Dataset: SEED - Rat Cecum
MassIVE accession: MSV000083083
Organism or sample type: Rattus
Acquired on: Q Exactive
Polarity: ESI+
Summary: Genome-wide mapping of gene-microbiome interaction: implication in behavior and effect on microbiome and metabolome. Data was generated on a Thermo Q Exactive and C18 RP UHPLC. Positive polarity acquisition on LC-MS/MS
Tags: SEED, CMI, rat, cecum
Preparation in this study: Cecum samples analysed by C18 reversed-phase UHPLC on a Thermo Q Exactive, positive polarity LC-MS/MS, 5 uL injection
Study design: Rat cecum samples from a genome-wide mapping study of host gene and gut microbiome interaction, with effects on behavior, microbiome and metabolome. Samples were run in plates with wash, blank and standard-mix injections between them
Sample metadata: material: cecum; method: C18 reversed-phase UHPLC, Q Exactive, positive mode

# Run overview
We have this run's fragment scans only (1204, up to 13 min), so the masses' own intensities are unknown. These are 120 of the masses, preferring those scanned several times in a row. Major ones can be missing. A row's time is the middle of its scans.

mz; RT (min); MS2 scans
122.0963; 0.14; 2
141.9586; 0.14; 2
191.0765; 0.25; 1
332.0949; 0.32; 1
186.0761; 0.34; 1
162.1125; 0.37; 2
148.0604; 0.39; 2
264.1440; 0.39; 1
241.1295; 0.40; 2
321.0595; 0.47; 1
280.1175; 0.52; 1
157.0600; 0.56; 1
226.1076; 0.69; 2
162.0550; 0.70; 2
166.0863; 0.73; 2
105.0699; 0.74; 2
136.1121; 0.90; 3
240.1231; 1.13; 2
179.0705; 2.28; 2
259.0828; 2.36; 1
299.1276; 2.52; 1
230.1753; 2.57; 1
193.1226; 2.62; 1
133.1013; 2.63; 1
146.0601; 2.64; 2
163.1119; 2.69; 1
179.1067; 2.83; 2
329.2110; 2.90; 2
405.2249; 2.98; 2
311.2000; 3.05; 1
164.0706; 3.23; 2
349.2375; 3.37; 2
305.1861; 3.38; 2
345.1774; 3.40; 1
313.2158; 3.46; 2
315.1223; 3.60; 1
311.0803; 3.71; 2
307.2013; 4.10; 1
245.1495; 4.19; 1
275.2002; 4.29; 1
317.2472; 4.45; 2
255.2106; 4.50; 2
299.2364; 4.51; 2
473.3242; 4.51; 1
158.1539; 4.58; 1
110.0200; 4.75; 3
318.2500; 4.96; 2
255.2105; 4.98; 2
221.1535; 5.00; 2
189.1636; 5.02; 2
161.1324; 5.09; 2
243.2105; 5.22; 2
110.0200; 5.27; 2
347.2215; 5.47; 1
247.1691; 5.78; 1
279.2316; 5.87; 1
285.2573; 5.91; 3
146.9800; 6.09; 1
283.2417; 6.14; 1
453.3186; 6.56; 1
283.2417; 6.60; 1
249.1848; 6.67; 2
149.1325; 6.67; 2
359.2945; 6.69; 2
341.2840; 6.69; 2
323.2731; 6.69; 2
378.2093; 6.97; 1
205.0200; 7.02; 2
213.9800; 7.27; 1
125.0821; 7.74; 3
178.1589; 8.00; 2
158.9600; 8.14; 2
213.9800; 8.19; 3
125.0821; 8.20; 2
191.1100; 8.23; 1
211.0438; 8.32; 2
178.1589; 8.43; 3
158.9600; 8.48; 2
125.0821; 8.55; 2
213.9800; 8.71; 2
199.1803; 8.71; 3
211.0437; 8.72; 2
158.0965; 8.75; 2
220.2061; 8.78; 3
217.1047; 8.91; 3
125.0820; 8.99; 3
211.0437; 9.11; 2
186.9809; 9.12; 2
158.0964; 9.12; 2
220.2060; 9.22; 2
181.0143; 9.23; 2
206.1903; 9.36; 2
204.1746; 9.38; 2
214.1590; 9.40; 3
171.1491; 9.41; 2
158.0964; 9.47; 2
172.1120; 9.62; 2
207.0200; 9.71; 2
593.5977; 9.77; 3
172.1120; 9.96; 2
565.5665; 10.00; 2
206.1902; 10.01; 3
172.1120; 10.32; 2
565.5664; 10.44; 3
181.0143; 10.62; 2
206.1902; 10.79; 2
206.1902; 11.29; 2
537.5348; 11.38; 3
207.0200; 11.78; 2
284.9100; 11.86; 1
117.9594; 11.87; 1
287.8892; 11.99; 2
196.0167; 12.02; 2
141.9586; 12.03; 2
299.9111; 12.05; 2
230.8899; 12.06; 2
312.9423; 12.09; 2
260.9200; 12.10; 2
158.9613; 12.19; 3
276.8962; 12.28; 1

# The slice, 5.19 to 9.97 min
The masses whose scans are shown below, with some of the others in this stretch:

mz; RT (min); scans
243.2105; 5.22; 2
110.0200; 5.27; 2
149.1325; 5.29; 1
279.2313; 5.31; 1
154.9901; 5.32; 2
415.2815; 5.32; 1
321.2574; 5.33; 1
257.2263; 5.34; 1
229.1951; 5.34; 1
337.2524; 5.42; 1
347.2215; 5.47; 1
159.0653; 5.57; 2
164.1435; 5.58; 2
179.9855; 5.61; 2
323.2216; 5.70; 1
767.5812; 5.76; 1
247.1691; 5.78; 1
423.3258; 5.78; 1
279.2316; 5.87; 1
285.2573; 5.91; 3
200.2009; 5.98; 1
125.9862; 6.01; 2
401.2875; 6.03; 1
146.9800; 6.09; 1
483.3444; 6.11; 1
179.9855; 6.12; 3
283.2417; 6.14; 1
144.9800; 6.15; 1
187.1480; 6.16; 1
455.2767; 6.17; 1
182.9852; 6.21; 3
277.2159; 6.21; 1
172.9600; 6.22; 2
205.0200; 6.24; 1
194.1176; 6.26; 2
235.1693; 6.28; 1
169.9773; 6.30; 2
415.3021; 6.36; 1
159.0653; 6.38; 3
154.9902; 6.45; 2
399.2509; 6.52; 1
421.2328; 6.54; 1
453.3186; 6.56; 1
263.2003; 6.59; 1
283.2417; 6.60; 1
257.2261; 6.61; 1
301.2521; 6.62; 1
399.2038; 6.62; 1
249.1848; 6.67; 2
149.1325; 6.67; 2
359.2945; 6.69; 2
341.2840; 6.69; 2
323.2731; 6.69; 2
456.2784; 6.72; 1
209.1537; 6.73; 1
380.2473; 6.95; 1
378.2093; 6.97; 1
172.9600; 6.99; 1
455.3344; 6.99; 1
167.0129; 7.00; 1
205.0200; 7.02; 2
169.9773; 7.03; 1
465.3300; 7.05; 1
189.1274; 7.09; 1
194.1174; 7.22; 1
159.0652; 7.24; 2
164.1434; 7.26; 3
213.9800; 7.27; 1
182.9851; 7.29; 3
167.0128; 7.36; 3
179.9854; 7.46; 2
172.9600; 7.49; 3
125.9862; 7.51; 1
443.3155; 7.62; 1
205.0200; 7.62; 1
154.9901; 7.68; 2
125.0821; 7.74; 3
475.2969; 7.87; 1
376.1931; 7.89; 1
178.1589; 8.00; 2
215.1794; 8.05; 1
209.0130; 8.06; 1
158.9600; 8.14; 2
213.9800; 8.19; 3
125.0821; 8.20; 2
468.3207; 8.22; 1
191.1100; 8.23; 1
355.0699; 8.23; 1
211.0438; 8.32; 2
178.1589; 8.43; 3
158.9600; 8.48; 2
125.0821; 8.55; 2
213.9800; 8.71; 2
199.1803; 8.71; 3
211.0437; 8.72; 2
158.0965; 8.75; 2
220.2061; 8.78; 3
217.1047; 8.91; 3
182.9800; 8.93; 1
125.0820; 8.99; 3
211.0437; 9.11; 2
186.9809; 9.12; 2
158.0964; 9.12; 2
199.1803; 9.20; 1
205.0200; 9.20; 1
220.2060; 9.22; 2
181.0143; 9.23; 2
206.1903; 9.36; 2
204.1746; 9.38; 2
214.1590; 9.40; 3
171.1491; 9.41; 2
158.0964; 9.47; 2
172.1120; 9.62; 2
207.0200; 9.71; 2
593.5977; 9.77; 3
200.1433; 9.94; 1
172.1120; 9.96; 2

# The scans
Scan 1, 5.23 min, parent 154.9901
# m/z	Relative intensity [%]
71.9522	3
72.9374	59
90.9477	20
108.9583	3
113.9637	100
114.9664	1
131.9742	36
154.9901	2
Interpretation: Likely inorganic or metal-containing ion. Confidence 0.80.

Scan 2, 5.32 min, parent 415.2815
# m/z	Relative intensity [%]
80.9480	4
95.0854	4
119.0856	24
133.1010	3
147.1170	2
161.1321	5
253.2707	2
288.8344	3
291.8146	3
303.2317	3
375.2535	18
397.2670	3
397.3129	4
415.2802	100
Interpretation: Best ion formula, uncertain: C24H40NaO4+. Confidence 0.71.
Peak formulas, by exact mass: m/z 95.0854 C7H11+; m/z 119.0856 C9H11+; m/z 133.1010 C10H13+; m/z 147.1170 C11H15+; m/z 161.1321 C12H17+; m/z 303.2317 C20H31O2+ loss of C4H9NaO2; m/z 415.2802 C24H40NaO4+ precursor
Possible structures for C24H40O4 [M+Na]+ (probability): 0.34 ChenoDeoxyCholic acid, CC(CCC(=O)O)C1CCC2C3C(O)CC4CC(O)CCC4(C)C3CCC12C; 0.03 Hyodeoxycholic acid, CC(CCC(=O)O)C1CCC2C3CC(O)C4CC(O)CCC4(C)C3CCC12C; 0.63 none of these

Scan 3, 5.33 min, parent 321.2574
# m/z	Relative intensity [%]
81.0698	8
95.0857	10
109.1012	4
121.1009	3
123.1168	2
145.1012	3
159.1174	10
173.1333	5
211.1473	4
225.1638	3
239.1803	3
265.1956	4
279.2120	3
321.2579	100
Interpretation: Best ion formula, uncertain: C24H33+. Confidence 0.76.
Peak formulas, by exact mass: m/z 81.0698 C6H9+; m/z 95.0857 C7H11+; m/z 109.1012 C8H13+; m/z 121.1009 C9H13+; m/z 123.1168 C9H15+ loss of C15H18; m/z 145.1012 C11H13+ loss of C13H20; m/z 159.1174 C12H15+ loss of C12H18; m/z 173.1333 C13H17+ loss of C11H16; m/z 211.1473 C16H19+ loss of C8H14; m/z 225.1638 C17H21+ loss of C7H12; m/z 239.1803 C18H23+ loss of C6H10; m/z 265.1956 C20H25+ loss of C4H8; m/z 321.2579 C24H33+ precursor
Possible structures for C24H36O2 [M+H-2H2O]+ (probability): 0.46 CC12CCC(O)CC1=CC(O)C1C2CCC2(C)C(C3=CCCC3)CCC12; 0.03 CC12CCC(C3=CCCC3)CC1=CC(O)C1C2CCC2(C)C(O)CCC12; 0.51 none of these

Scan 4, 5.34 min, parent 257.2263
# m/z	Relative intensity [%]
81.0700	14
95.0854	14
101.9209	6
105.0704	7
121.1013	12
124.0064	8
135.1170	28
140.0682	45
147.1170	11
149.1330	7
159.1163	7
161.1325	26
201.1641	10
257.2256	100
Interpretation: The ion is C19H29+. Confidence 1.00.
Peak formulas, by exact mass: m/z 81.0700 C6H9+ loss of C13H20; m/z 95.0854 C7H11+ loss of C12H18; m/z 105.0704 C8H9+ loss of C11H20; m/z 121.1013 C9H13+ loss of C10H16; m/z 135.1170 C10H15+ loss of C9H14; m/z 147.1170 C11H15+ loss of C8H14; m/z 149.1330 C11H17+ loss of C8H12; m/z 159.1163 C12H15+ loss of C7H14; m/z 161.1325 C12H17+ loss of C7H12; m/z 201.1641 C15H21+ loss of C4H8; m/z 257.2256 C19H29+ precursor

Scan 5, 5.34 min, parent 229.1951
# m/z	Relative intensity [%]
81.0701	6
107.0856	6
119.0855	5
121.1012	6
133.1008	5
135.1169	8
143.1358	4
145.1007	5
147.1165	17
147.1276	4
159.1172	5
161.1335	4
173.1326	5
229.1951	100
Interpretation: Best ion formula, uncertain: C17H25+. Confidence 0.85.
Peak formulas, by exact mass: m/z 81.0701 C6H9+ loss of C11H16; m/z 107.0856 C8H11+ loss of C9H14; m/z 119.0855 C9H11+ loss of C8H14; m/z 121.1012 C9H13+ loss of C8H12; m/z 133.1008 C10H13+ loss of C7H12; m/z 135.1169 C10H15+ loss of C7H10; m/z 145.1007 C11H13+ loss of C6H12; m/z 147.1165 C11H15+ loss of C6H10; m/z 159.1172 C12H15+ loss of C5H10; m/z 173.1326 C13H17+ loss of C4H8; m/z 229.1951 C17H25+ precursor

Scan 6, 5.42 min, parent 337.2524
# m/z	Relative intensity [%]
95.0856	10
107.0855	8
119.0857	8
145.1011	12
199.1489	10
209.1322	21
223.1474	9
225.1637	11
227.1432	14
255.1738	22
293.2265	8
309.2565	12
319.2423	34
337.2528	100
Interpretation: Best ion formula, uncertain: C24H33O+. A better scan would help confirm this. Confidence 0.89.
Peak formulas, by exact mass: m/z 95.0856 C7H11+; m/z 107.0855 C8H11+; m/z 119.0857 C9H11+; m/z 145.1011 C11H13+ loss of C13H20O; m/z 199.1489 C15H19+ loss of C9H14O; m/z 209.1322 C16H17+ loss of C8H16O; m/z 223.1474 C17H19+ loss of C7H14O; m/z 225.1637 C17H21+ loss of C7H12O; m/z 227.1432 C16H19O+ loss of C8H14; m/z 255.1738 C18H23O+ loss of C6H10; m/z 293.2265 C22H29+ loss of C2H4O; m/z 319.2423 C24H31+ loss of H2O; m/z 337.2528 C24H33O+ precursor

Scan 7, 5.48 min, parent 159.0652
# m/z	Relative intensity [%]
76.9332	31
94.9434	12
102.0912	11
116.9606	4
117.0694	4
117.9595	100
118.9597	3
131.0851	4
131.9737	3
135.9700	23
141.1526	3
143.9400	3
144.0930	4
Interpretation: Likely inorganic or metal-containing ion. Confidence 0.80.

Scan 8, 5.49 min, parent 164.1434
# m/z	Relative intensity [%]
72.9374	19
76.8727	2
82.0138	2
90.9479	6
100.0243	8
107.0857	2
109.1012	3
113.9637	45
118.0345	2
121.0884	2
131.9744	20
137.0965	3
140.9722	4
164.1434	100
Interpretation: The ion is C11H18N+. Another ion of the same compound would help confirm this.

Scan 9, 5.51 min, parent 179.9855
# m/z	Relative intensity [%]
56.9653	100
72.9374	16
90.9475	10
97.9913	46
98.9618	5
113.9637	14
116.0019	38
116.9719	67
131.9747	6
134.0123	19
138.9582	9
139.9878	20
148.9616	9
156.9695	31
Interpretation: Likely inorganic or metal-containing ion. Confidence 0.80.

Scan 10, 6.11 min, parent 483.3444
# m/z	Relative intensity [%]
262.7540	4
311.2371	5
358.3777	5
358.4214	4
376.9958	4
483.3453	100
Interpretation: Best ion formula, uncertain: C29H48NaO4+.

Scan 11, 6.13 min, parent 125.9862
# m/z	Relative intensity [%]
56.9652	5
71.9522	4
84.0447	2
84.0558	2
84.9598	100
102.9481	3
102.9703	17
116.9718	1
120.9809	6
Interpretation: Reads as calcium adduct ion (CaC3H4NO2+). Confidence 0.65.

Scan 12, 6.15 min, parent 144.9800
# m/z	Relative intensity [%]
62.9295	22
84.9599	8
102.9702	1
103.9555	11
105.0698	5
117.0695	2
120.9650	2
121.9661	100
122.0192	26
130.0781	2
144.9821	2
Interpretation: Likely inorganic or metal-containing ion. Confidence 0.80.

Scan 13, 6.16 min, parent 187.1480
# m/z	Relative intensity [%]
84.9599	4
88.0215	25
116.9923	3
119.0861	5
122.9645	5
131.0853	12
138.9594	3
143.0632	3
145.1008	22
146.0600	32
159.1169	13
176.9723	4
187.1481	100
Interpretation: The ion is C14H19+. A better scan would help confirm this.

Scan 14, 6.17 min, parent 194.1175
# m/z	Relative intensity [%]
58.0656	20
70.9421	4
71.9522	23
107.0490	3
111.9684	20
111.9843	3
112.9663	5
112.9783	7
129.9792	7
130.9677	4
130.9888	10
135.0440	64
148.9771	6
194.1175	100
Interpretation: C11H16NO2+; most likely C11H16NO2 as [M]+. No structure assigned. Confidence 0.81.
Peak formulas, by exact mass: m/z 58.0656 C3H8N+ loss of C8H8O2; m/z 107.0490 C7H7O+ loss of C4H9NO; m/z 135.0440 C8H7O2+ loss of C3H9N; m/z 194.1175 C11H16NO2+ precursor
Possible structures for C11H16NO2 [M]+ (probability): 0.48 (4-carboxyphenyl)methyl-trimethylazanium, C[N+](C)(C)Cc1ccc(C(=O)O)cc1; 0.03 (3-carboxyphenyl)methyl-trimethylazanium, C[N+](C)(C)Cc1cccc(C(=O)O)c1; 0.49 none of these

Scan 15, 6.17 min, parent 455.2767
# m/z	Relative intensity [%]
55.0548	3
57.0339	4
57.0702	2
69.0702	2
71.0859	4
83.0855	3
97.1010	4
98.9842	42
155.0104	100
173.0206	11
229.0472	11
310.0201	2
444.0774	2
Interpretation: A weak lead: LPG O-15:1, C21H43O8P, [M+H]+. Confidence 0.51.
Peak formulas, by exact mass: m/z 71.0859 C5H11+; m/z 97.1010 C7H13+; m/z 98.9842 H4O4P+; m/z 155.0104 C3H8O5P+; m/z 173.0206 C3H10O6P+; m/z 229.0472 C6H14O7P+

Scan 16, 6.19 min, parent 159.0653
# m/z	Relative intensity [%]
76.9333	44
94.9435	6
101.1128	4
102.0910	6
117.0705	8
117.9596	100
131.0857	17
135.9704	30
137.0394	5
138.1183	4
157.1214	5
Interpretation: Likely inorganic or metal-containing ion. Confidence 0.80.

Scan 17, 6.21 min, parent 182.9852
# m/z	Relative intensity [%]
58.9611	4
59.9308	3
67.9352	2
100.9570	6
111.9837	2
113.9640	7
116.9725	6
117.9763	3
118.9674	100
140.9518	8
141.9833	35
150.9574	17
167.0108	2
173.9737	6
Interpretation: Likely inorganic or metal-containing ion. Confidence 0.80.

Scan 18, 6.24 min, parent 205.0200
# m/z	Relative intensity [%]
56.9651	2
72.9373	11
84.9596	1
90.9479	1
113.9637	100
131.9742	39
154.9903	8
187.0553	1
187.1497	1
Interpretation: Likely inorganic or metal-containing ion. Confidence 0.80.

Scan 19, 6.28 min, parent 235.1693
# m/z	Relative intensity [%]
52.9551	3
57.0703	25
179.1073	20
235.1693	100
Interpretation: [M+H]+ of C15H22O2; a weak lead is 3,5-Ditert-butyl-4-hydroxybenzaldehyde, CC(C)(C)c1cc(C=O)cc(C(C)(C)C)c1O or something close to it. Confidence 0.57.
Peak formulas, by exact mass: m/z 57.0703 C4H9+ loss of C11H14O2; m/z 179.1073 C11H15O2+ loss of C4H8; m/z 235.1693 C15H23O2+ precursor
Possible structures for C15H22O2 [M+H]+ (probability): 0.44 3,5-Ditert-butyl-4-hydroxybenzaldehyde, CC(C)(C)c1cc(C=O)cc(C(C)(C)C)c1O; 0.13 3,5-Di-tert-butylsalicylaldehyde, CC(C)(C)c1cc(C=O)c(O)c(C(C)(C)C)c1; 0.43 none of these

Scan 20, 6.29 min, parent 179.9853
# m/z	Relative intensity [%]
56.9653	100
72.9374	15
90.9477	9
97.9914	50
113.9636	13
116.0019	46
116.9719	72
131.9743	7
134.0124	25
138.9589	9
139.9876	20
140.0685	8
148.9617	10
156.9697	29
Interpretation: Likely inorganic or metal-containing ion. Confidence 0.80.

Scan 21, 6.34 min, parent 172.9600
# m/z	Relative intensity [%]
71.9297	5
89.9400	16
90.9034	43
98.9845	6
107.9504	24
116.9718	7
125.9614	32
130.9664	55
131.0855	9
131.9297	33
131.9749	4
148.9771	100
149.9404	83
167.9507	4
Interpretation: Likely inorganic or metal-containing ion. Confidence 0.80.

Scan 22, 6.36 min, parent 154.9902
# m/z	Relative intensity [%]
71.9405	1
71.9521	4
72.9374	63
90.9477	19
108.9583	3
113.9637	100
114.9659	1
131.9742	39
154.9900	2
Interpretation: Likely inorganic or metal-containing ion. Confidence 0.80.

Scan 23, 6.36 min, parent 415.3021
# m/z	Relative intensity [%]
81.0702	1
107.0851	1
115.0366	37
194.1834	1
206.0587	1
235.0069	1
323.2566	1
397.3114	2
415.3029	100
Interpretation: Best ion formula, uncertain: C21H44NaO6+. A better scan would help confirm this. Confidence 0.85.
Peak formulas, by exact mass: m/z 115.0366 C3H8NaO3+; m/z 415.3029 C21H44NaO6+ precursor

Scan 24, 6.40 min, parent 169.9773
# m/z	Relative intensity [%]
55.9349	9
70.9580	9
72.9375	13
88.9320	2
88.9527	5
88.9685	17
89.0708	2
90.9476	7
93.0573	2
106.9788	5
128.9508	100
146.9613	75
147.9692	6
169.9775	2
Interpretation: Likely inorganic or metal-containing ion. Confidence 0.80.

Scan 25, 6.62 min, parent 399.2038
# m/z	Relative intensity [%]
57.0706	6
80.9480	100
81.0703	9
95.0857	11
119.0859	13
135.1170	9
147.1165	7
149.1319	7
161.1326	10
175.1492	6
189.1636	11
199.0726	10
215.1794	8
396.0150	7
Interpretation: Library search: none. No confident formula. Fragments with one fitting formula: 161.1326 C12H17+, 149.1319 C11H17+, 147.1165 C11H15+, 135.1170 C10H15+, 119.0859 C9H11+, 95.0857 C7H11+, 81.0703 C6H9+.

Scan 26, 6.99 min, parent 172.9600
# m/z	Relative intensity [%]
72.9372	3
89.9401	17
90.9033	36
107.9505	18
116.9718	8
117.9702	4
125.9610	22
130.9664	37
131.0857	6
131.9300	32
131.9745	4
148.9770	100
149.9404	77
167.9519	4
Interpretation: Likely inorganic or metal-containing ion. Confidence 0.80.

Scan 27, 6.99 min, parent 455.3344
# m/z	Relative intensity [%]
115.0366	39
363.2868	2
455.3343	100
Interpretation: C24H48NaO6+; most likely C24H48O6 as [M+Na]+. No structure assigned. Confidence 1.00.
Peak formulas, by exact mass: m/z 115.0366 C3H8NaO3+; m/z 363.2868 C21H40NaO3+ loss of C3H8O3; m/z 455.3343 C24H48NaO6+ precursor

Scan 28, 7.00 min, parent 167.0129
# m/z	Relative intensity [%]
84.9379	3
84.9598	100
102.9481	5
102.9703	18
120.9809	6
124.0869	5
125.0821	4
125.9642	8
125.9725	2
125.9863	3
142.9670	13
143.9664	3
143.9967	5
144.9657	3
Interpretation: Likely inorganic or metal-containing ion. Confidence 0.80.

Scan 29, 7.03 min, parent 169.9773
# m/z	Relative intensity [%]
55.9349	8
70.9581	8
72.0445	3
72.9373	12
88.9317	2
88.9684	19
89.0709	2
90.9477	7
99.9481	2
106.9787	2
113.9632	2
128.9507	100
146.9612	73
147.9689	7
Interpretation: Likely inorganic or metal-containing ion. Confidence 0.80.

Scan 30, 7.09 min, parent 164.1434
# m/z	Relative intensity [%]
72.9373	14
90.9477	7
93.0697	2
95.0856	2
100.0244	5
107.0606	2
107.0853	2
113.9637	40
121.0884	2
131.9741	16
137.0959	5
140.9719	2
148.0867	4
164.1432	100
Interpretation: Likely inorganic or metal-containing ion. A better scan would help confirm this. Confidence 0.78.

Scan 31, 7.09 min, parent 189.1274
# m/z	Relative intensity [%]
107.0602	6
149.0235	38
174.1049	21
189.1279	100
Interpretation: The ion is C13H17O+. A better scan would help confirm this.

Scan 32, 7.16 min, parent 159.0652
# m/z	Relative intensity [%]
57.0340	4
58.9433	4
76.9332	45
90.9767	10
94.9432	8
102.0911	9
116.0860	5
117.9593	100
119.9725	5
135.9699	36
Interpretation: Likely inorganic or metal-containing ion. Confidence 0.80.

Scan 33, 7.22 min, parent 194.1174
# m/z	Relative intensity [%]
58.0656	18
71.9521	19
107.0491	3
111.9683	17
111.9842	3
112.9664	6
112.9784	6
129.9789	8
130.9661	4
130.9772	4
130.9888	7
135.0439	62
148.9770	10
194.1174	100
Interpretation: C11H16NO2+; most likely C11H16NO2 as [M]+. No structure assigned. Confidence 0.74.
Peak formulas, by exact mass: m/z 58.0656 C3H8N+ loss of C8H8O2; m/z 107.0491 C7H7O+ loss of C4H9NO; m/z 135.0439 C8H7O2+ loss of C3H9N; m/z 194.1174 C11H16NO2+ precursor
Possible structures for C11H16NO2 [M]+ (probability): 0.53 (4-carboxyphenyl)methyl-trimethylazanium, C[N+](C)(C)Cc1ccc(C(=O)O)cc1; 0.47 none of these

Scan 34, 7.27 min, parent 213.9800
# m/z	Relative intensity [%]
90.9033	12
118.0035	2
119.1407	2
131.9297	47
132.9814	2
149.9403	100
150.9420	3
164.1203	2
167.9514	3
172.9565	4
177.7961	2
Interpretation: Likely inorganic or metal-containing ion. Confidence 0.80.

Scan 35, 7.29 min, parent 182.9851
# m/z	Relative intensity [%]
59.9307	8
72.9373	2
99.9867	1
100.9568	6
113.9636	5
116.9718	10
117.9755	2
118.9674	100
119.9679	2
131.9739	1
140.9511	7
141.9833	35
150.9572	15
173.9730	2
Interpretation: Likely inorganic or metal-containing ion. Confidence 0.80.

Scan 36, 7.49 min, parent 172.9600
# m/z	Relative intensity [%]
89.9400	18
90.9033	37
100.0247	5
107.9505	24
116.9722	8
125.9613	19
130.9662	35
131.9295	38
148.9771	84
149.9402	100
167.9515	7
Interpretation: Likely inorganic or metal-containing ion. Confidence 0.80.

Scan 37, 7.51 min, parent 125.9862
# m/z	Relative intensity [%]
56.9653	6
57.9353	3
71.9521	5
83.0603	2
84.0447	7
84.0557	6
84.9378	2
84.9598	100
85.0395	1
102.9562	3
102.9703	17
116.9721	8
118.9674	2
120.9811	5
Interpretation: Likely inorganic or metal-containing ion. Confidence 0.80.

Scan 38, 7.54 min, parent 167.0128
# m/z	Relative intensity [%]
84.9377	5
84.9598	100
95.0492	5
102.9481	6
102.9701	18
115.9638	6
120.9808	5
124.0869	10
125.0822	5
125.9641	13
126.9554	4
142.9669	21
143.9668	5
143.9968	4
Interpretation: Likely inorganic or metal-containing ion. Confidence 0.80.

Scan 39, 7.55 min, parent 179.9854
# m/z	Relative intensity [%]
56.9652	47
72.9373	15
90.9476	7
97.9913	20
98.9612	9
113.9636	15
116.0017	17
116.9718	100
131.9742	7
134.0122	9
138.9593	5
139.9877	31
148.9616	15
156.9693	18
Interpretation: Likely inorganic or metal-containing ion. Confidence 0.80.

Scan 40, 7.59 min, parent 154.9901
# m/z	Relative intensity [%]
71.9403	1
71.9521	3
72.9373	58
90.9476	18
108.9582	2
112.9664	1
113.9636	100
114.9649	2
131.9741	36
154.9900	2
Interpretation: Likely inorganic or metal-containing ion. Confidence 0.80.

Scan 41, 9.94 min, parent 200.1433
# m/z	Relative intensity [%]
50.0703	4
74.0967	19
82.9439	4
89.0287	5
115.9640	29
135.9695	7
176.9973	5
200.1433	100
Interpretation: Likely inorganic or metal-containing ion. A better scan would help confirm this. Confidence 0.78.

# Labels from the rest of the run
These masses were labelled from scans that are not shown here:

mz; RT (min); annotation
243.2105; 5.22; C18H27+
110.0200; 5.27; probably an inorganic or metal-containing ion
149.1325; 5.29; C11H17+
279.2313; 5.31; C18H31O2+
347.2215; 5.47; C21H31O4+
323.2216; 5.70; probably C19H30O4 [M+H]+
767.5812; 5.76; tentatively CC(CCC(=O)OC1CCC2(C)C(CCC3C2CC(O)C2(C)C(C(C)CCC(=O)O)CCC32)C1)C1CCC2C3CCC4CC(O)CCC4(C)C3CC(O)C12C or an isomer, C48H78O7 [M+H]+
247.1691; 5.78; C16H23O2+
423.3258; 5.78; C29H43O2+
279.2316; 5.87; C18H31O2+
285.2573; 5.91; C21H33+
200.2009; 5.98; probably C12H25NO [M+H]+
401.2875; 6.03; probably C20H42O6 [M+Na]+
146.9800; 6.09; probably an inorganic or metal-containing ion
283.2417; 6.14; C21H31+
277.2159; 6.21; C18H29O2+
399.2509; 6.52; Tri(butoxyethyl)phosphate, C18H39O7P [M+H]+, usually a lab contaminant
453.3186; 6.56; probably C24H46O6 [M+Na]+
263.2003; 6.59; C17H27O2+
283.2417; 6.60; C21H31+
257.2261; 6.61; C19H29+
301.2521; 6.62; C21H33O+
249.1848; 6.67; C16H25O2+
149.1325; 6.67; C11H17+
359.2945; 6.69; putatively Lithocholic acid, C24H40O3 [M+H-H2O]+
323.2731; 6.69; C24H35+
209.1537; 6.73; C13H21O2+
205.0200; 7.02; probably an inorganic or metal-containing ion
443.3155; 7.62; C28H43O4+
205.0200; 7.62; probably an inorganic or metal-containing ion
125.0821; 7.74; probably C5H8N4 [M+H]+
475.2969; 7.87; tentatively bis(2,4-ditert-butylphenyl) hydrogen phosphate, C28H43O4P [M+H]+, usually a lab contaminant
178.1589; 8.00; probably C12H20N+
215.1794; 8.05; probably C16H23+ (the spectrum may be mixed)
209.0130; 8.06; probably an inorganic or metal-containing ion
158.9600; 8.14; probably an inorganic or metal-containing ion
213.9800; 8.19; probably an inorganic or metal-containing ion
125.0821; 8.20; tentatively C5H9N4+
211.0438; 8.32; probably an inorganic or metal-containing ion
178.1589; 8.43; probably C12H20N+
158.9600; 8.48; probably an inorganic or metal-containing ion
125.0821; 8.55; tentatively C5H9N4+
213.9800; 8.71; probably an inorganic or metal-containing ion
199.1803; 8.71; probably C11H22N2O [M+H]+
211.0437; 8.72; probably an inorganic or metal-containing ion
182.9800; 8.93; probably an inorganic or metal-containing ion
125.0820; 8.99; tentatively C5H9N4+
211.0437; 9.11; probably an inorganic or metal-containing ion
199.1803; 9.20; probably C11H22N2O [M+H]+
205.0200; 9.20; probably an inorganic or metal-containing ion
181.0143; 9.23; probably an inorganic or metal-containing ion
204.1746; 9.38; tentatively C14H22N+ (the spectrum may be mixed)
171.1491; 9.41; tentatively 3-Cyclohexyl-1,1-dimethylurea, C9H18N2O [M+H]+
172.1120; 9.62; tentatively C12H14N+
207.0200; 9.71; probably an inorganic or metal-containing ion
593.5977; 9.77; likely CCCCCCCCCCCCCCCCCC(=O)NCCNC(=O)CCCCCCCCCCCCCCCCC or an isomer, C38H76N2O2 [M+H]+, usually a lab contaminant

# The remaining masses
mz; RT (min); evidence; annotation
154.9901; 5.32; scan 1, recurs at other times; probably an inorganic or metal-containing ion (perhaps background, or a peak's tail)
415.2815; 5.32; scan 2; tentatively C24H40NaO4+
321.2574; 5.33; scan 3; tentatively C24H33+
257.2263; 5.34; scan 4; C19H29+
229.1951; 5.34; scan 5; tentatively C17H25+
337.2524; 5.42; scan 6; tentatively C24H33O+
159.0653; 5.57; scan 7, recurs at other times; probably an inorganic or metal-containing ion (perhaps background, or a peak's tail)
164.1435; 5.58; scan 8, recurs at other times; probably C11H18N+ (perhaps background, or a peak's tail)
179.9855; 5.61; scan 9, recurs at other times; probably an inorganic or metal-containing ion (perhaps background, or a peak's tail)
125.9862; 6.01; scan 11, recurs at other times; probably a calcium adduct ion (perhaps background, or a peak's tail)
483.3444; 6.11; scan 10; tentatively C29H48NaO4+
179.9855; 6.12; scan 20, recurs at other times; probably an inorganic or metal-containing ion (perhaps background, or a peak's tail)
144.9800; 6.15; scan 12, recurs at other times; probably an inorganic or metal-containing ion (perhaps background, or a peak's tail)
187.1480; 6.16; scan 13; probably C14H19+
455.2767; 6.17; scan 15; tentatively LPG O-15:1, C21H43O8P [M+H]+
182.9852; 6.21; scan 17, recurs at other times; probably an inorganic or metal-containing ion (perhaps background, or a peak's tail)
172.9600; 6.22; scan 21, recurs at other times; probably an inorganic or metal-containing ion (perhaps background, or a peak's tail)
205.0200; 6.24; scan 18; probably an inorganic or metal-containing ion
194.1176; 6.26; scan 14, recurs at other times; probably C11H16NO2 [M]+ (perhaps background, or a peak's tail)
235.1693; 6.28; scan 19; tentatively 3,5-Ditert-butyl-4-hydroxybenzaldehyde or an isomer, C15H22O2 [M+H]+, usually a lab contaminant
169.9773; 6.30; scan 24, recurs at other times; probably an inorganic or metal-containing ion (perhaps background, or a peak's tail)
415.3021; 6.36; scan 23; tentatively C21H44NaO6+
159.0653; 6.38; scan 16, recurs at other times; probably an inorganic or metal-containing ion (perhaps background, or a peak's tail)
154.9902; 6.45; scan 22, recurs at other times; probably an inorganic or metal-containing ion (perhaps background, or a peak's tail)
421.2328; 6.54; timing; probably [M+Na]+ of the molecule that gives 399.2509 (Tri(butoxyethyl)phosphate), usually a lab contaminant
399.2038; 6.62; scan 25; unlabelled
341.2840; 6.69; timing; probably [M+H-2H2O]+ of the molecule that gives 359.2945 (putatively Lithocholic acid)
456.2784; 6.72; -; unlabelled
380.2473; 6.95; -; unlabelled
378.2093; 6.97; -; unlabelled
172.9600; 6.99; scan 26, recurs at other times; probably an inorganic or metal-containing ion (perhaps background, or a peak's tail)
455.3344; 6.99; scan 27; probably C24H48O6 [M+Na]+
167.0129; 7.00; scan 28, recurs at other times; probably an inorganic or metal-containing ion (perhaps background, or a peak's tail)
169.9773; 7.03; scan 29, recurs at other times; probably an inorganic or metal-containing ion (perhaps background, or a peak's tail)
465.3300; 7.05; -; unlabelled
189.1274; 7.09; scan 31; probably C13H17O+
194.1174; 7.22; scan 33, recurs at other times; probably C11H16NO2 [M]+ (perhaps background, or a peak's tail)
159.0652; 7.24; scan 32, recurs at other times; probably an inorganic or metal-containing ion (perhaps background, or a peak's tail)
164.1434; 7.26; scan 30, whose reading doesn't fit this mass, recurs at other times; unlabelled (perhaps background, or a peak's tail)
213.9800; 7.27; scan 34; probably an inorganic or metal-containing ion
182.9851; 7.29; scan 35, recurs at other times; probably an inorganic or metal-containing ion (perhaps background, or a peak's tail)
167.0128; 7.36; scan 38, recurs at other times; probably an inorganic or metal-containing ion (perhaps background, or a peak's tail)
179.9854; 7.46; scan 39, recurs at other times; probably an inorganic or metal-containing ion (perhaps background, or a peak's tail)
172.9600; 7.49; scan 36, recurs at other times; probably an inorganic or metal-containing ion (perhaps background, or a peak's tail)
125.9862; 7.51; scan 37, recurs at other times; probably an inorganic or metal-containing ion (perhaps background, or a peak's tail)
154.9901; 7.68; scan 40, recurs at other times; probably an inorganic or metal-containing ion (perhaps background, or a peak's tail)
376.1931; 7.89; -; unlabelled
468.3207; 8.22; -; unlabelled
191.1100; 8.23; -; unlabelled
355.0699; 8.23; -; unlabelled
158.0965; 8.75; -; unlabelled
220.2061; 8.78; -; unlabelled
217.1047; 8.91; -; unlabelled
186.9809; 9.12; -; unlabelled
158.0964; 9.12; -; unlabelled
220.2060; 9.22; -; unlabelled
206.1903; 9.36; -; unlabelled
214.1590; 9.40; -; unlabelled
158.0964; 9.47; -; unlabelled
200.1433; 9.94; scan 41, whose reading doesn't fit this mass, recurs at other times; unlabelled (perhaps background, or a peak's tail)
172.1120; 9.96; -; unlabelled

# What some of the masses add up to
- At 6.52 min, 2 masses probably come from one molecule, Tri(butoxyethyl)phosphate (C18H39O7P), usually a lab contaminant: 399.2509 [M+H]+ and 421.2328 [M+Na]+.
- At 6.69 min, 2 masses probably come from one molecule, putatively Lithocholic acid (C24H40O3): 359.2945 [M+H-H2O]+ and 341.2840 [M+H-2H2O]+.